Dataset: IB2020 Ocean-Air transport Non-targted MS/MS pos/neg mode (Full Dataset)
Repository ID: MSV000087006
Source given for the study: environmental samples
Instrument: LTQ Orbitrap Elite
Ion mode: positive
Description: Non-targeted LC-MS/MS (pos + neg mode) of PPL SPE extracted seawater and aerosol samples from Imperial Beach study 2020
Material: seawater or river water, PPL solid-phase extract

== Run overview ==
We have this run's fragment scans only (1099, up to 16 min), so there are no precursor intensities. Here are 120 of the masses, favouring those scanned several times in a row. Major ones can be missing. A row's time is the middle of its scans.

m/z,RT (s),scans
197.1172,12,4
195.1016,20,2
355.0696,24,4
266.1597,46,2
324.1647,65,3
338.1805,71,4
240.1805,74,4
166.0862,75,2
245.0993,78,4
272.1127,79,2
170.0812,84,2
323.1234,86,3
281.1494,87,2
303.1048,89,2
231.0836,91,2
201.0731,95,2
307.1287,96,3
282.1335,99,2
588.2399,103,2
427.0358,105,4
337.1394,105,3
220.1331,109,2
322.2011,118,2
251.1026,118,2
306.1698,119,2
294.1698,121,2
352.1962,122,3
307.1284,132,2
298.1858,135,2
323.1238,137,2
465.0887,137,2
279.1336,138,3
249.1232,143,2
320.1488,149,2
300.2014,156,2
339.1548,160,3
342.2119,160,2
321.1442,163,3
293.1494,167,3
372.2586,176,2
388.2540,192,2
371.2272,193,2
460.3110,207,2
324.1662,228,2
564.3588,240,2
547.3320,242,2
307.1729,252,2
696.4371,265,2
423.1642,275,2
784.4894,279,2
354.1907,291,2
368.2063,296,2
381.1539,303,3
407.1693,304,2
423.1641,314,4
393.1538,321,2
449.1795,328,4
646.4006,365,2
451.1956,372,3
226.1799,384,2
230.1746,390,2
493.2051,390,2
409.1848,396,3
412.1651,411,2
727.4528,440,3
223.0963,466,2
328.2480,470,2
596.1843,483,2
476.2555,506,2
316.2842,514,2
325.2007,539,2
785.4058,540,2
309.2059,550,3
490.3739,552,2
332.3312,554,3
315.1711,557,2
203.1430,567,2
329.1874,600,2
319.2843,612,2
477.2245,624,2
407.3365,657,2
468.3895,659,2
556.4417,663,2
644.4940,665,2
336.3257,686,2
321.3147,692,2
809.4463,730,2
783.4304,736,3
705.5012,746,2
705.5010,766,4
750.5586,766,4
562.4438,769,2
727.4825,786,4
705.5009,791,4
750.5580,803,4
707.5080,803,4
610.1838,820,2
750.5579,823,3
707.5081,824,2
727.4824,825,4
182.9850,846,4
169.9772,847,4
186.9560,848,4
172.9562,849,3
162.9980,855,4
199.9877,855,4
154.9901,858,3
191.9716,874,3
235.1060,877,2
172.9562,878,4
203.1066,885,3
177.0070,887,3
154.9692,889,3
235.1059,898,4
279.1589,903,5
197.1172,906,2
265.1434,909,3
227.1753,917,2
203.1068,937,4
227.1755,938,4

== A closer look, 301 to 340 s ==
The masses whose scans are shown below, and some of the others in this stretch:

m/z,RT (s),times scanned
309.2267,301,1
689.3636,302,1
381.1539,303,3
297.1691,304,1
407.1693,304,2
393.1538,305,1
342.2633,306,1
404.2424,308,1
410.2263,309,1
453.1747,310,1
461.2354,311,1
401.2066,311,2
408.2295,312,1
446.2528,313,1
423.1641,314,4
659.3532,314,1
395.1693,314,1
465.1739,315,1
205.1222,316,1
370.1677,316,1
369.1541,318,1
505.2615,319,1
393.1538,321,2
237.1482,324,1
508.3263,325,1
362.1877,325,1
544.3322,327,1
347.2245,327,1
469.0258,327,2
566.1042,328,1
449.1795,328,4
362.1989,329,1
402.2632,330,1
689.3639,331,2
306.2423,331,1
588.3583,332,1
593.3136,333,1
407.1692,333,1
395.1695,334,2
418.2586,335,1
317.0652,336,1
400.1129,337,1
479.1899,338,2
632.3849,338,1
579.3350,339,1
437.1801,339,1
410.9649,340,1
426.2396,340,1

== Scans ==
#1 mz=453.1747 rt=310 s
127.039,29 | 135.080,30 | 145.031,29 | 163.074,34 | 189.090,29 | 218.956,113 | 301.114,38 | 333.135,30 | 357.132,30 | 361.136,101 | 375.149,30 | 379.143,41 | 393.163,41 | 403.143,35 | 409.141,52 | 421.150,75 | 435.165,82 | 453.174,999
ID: Ion formula probably C22H29O10+. The call may need more than this one scan.

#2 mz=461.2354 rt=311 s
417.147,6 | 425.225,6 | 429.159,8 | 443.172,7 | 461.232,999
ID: Ion formula C20H38NaO10+; adduct and structure open. Another ion of the same compound would help confirm this.

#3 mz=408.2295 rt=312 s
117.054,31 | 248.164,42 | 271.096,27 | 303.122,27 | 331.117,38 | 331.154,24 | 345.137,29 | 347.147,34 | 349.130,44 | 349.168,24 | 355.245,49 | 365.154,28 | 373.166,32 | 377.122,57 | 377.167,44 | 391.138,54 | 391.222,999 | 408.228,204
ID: Ion formula probably C23H35ClNO3+. A better scan would help confirm this. Much of the strong signal is not assigned to this ion.

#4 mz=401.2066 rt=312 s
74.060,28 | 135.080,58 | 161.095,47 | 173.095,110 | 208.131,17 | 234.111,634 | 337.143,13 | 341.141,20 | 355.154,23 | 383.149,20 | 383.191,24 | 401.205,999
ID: Likely formula C22H28N2O5 ([M+H]+, ion C22H29N2O5+). A better scan would help confirm this. Confidence 0.82.
Candidates for C22H28N2O5 [M+H]+, with the chance of each: CC(Cc1ccc(OCC2CNC(=O)O2)cc1)NCC(O)COc1ccccc1 (in silico): 0.16; other: 0.84
Fragment ions: 74.060: C3H8NO+; 135.080: C9H11O+; 161.095: C11H13O+; 173.095: C12H13O+; 234.111: C13H16NO3+; 401.205: precursor

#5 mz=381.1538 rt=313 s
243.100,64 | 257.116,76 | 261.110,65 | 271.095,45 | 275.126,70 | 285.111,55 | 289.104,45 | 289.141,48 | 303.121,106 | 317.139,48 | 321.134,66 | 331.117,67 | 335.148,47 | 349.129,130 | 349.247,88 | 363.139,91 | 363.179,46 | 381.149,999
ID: No formula scored well. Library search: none.

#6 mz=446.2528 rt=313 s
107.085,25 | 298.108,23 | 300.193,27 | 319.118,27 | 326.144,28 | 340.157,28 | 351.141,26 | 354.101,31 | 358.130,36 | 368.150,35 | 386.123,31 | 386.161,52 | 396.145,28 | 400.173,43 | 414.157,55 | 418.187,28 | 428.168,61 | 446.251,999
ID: Precursor loses C6H10O4 to 300.193. Small ions: 107.085 C8H11+. No formula scored well. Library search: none.

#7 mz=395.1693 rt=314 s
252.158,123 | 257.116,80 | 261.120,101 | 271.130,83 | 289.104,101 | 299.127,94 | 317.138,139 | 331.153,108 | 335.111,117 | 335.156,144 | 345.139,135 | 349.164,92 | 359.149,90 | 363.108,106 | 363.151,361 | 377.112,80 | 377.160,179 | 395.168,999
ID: Likely formula C20H26O8 ([M+H]+, ion C20H27O8+).

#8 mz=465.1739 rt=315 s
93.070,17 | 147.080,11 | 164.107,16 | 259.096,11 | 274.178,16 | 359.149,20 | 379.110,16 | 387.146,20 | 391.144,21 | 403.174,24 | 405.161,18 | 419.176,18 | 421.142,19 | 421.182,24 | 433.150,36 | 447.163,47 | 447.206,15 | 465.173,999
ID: Ion formula probably C23H29O10+. A better scan would help confirm this.

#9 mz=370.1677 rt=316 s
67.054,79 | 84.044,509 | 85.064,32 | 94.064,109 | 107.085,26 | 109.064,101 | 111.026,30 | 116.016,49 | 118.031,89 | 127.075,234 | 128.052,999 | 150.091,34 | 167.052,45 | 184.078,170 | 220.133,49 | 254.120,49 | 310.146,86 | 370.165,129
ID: Likely formula C18H27NO5S ([M+H]+, ion C18H28NO5S+). Confidence 0.84.
Fragment ions: 67.054: C5H7+; 84.044: C4H6NO+; 94.064: C6H8N+; 109.064: C7H9O+; 116.016: C4H6NOS+; 118.031: C4H8NOS+; 127.075: C7H11O2+; 128.052: C6H10NS+; 167.052: C9H11OS+; 184.078: C9H14NOS+; 220.133: C13H18NO2+; 254.120: C13H20NO2S+; 310.146: C16H24NO3S+; 370.165: precursor

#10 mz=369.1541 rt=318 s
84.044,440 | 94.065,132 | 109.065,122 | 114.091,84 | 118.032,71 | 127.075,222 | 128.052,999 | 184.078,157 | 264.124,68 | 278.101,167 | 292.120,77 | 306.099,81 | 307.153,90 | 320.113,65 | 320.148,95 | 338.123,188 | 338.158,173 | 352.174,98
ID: Small ions: 127.075 C7H11O2+, 109.065 C7H9O+, 94.065 C6H8N+, 84.044 C4H6NO+. Commonly read as 84.044 (glutamate or glutamine fragment), though other structures fit. No formula scored well. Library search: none.

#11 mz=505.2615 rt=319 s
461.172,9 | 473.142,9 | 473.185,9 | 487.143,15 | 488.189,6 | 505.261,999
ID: Ion formula probably C22H42NaO11+. Another ion of the same compound would help confirm this.

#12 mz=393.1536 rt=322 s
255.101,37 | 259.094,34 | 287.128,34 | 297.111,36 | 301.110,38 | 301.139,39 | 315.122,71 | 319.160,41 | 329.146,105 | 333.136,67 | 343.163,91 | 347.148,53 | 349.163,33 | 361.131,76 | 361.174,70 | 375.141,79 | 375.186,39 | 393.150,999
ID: Likely formula C20H24O8 ([M+H]+, ion C20H25O8+).

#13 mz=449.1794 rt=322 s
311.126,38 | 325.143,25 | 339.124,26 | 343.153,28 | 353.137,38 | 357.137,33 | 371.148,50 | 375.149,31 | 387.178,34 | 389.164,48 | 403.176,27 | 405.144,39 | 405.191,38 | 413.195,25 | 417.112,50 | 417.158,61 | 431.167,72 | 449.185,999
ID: Precursor loses H2O to 431.167. No formula scored well. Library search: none.

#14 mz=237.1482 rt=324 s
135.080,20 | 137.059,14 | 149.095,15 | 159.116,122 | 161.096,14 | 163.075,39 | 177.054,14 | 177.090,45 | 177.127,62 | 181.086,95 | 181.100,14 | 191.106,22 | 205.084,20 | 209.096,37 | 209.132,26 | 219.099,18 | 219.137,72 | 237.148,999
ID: Ion formula C14H21O3+; adduct and structure open. Confidence 1.00.
Fragment ions: 135.080: C9H11O+; 137.059: C8H9O2+; 149.095: C10H13O+; 159.116: C12H15+; 161.096: C11H13O+; 163.075: C10H11O2+; 177.090: C11H13O2+; 177.127: C12H17O+; 181.086: C10H13O3+; 191.106: C12H15O2+; 219.137: C14H19O2+; 237.148: precursor

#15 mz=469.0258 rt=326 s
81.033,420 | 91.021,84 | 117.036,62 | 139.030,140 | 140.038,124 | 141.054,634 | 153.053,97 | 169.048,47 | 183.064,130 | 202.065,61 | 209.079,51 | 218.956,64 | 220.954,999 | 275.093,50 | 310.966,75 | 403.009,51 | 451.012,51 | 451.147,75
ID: Small ions: 153.053 C8H9O3+, 141.054 C7H9O3+, 81.033 C5H5O+. No formula scored well. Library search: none.

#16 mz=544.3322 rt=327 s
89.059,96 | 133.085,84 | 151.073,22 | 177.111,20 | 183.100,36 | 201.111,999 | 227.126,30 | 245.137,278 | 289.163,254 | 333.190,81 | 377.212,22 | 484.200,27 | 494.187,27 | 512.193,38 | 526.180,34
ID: Tentatively O=C(CCCCCCC(=O)OCCOCCOCCOCCO)OCCOCCOCCOCCO (C24H46O12, [M+NH4]+). Confidence 0.60.
Candidates for C24H46O12 [M+NH4]+, with the chance of each: O=C(CCCCCCC(=O)OCCOCCOCCOCCO)OCCOCCOCCOCCO: 0.60; other: 0.40
Fragment ions: 89.059: C4H9O2+; 133.085: C6H13O3+; 201.111: C10H17O4+; 245.137: C12H21O5+; 289.163: C14H25O6+

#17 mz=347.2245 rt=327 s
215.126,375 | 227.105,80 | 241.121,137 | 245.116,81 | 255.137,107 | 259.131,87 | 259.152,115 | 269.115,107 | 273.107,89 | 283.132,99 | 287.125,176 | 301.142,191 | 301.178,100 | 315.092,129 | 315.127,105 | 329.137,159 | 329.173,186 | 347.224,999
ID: No formula scored well. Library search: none.

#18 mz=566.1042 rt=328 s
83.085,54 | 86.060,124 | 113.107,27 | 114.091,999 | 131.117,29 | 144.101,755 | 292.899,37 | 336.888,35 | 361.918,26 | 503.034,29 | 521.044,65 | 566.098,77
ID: Small ions: 144.101 C7H14NO2+, 114.091 C6H12NO+, 86.060 C4H8NO+, 83.085 C6H11+. No formula scored well. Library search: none.

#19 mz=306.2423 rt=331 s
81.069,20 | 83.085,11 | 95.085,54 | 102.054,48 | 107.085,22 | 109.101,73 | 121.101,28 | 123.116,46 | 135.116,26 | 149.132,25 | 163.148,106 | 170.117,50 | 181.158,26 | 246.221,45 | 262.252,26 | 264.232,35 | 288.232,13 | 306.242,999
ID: Ion formula C19H32NO2+; adduct and structure open. Confidence 0.99.
Fragment ions: 81.069: C6H9+; 83.085: C6H11+; 95.085: C7H11+; 102.054: C4H8NO2+; 107.085: C8H11+; 109.101: C8H13+; 121.101: C9H13+; 123.116: C9H15+; 135.116: C10H15+; 149.132: C11H17+; 163.148: C12H19+; 170.117: C9H16NO2+; 181.158: C12H21O+; 246.221: C17H28N+; 262.252: C18H32N+; 264.232: C17H30NO+; 288.232: C19H30NO+; 306.242: precursor

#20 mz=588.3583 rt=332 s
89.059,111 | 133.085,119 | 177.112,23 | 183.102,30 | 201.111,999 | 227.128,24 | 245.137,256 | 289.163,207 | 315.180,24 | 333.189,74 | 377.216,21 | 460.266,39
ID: Likely formula C26H50O13 ([M+NH4]+, ion C26H54NO13+). Confidence 0.92.
Candidates for C26H50O13 [M+NH4]+, with the chance of each: O=C(O)CCCCCCC(=O)OCCOCCOCCOCCOCCOCCOCCOCCOCCO (in silico): 0.17; CC(=CCCOCCOCCOCCOCCOCCOCCOCCOCCOCCOCCO)C(=O)O: 0.04; other: 0.79
Fragment ions: 89.059: C4H9O2+; 133.085: C6H13O3+; 201.111: C10H17O4+; 245.137: C12H21O5+; 289.163: C14H25O6+

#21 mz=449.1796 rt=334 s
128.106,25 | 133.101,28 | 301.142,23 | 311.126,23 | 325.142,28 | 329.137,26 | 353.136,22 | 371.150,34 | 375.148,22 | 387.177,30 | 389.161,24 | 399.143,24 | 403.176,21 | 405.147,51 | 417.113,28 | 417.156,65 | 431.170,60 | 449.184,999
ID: Small ions: 133.101 C10H13+, 128.106 C7H14NO+. No formula scored well. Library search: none.

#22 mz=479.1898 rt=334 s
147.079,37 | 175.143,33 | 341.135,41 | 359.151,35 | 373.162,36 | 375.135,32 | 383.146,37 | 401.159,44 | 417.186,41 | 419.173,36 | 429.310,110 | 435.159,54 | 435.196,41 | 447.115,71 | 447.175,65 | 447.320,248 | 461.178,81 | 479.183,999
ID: Precursor loses H2O to 461.178. No formula scored well. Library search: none.

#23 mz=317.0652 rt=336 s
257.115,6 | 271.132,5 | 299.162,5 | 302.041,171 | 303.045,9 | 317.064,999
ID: Ion formula C16H13O7+; adduct and structure open. Confidence 1.00.
Fragment ions: 302.041: C15H10O7+•; 317.064: precursor

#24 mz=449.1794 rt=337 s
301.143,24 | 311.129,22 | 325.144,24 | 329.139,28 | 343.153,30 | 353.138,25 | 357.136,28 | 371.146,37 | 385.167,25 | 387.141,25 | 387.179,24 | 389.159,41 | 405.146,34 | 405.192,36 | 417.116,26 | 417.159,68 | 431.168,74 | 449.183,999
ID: Precursor loses H2O to 431.168. No formula scored well. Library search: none.

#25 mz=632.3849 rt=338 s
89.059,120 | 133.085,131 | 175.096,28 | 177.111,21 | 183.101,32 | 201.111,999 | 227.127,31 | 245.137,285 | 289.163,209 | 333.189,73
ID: Likely formula C28H54O14 ([M+NH4]+, ion C28H58NO14+). Confidence 0.98.
Candidates for C28H54O14 [M+NH4]+, with the chance of each: O=C(CCCCCCC(=O)OCCOCCOCCOCCOCCO)OCCOCCOCCOCCOCCO (in silico): 0.13; O=C(O)CCCCCCC(=O)OCCOCCOCCOCCOCCOCCOCCOCCOCCOCCO (in silico): 0.06; other: 0.81
Fragment ions: 89.059: C4H9O2+; 133.085: C6H13O3+; 201.111: C10H17O4+; 245.137: C12H21O5+; 289.163: C14H25O6+; 333.189: C16H29O7+

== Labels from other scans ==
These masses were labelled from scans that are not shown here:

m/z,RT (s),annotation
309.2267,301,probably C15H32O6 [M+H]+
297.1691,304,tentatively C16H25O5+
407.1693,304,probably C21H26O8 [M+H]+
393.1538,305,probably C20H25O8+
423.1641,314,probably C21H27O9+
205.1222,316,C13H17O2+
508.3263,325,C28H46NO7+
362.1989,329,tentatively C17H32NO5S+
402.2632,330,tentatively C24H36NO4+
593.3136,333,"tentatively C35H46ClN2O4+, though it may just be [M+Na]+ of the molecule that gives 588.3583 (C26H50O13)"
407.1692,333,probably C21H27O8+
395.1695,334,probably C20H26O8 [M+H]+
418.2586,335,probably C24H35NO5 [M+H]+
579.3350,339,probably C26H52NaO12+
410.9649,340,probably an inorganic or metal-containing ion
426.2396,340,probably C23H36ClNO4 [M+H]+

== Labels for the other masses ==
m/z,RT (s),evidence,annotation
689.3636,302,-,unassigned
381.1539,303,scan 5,unassigned
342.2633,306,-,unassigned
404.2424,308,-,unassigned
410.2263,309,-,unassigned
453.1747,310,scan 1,tentatively C22H29O10+
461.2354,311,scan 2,probably C20H38NaO10+
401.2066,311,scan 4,probably C22H28N2O5 [M+H]+
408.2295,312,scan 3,tentatively C23H35ClNO3+ (the spectrum may be mixed)
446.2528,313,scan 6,unassigned
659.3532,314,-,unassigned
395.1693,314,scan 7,probably C20H26O8 [M+H]+
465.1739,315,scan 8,tentatively C23H29O10+
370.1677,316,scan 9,probably C18H27NO5S [M+H]+
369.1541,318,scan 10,unassigned
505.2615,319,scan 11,tentatively C22H42NaO11+
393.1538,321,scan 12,probably C20H24O8 [M+H]+
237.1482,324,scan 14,C14H21O3+
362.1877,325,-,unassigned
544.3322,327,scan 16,"tentatively O=C(CCCCCCC(=O)OCCOCCOCCOCCO)OCCOCCOCCOCCO, C24H46O12 [M+NH4]+, usually a lab contaminant"
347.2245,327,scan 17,unassigned
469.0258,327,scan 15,unassigned
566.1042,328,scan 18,unassigned
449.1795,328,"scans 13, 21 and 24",unassigned
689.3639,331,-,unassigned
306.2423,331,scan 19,C19H32NO2+
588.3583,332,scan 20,probably C26H50O13 [M+NH4]+
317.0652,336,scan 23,C16H13O7+
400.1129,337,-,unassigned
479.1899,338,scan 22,unassigned
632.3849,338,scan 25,probably C28H54O14 [M+NH4]+
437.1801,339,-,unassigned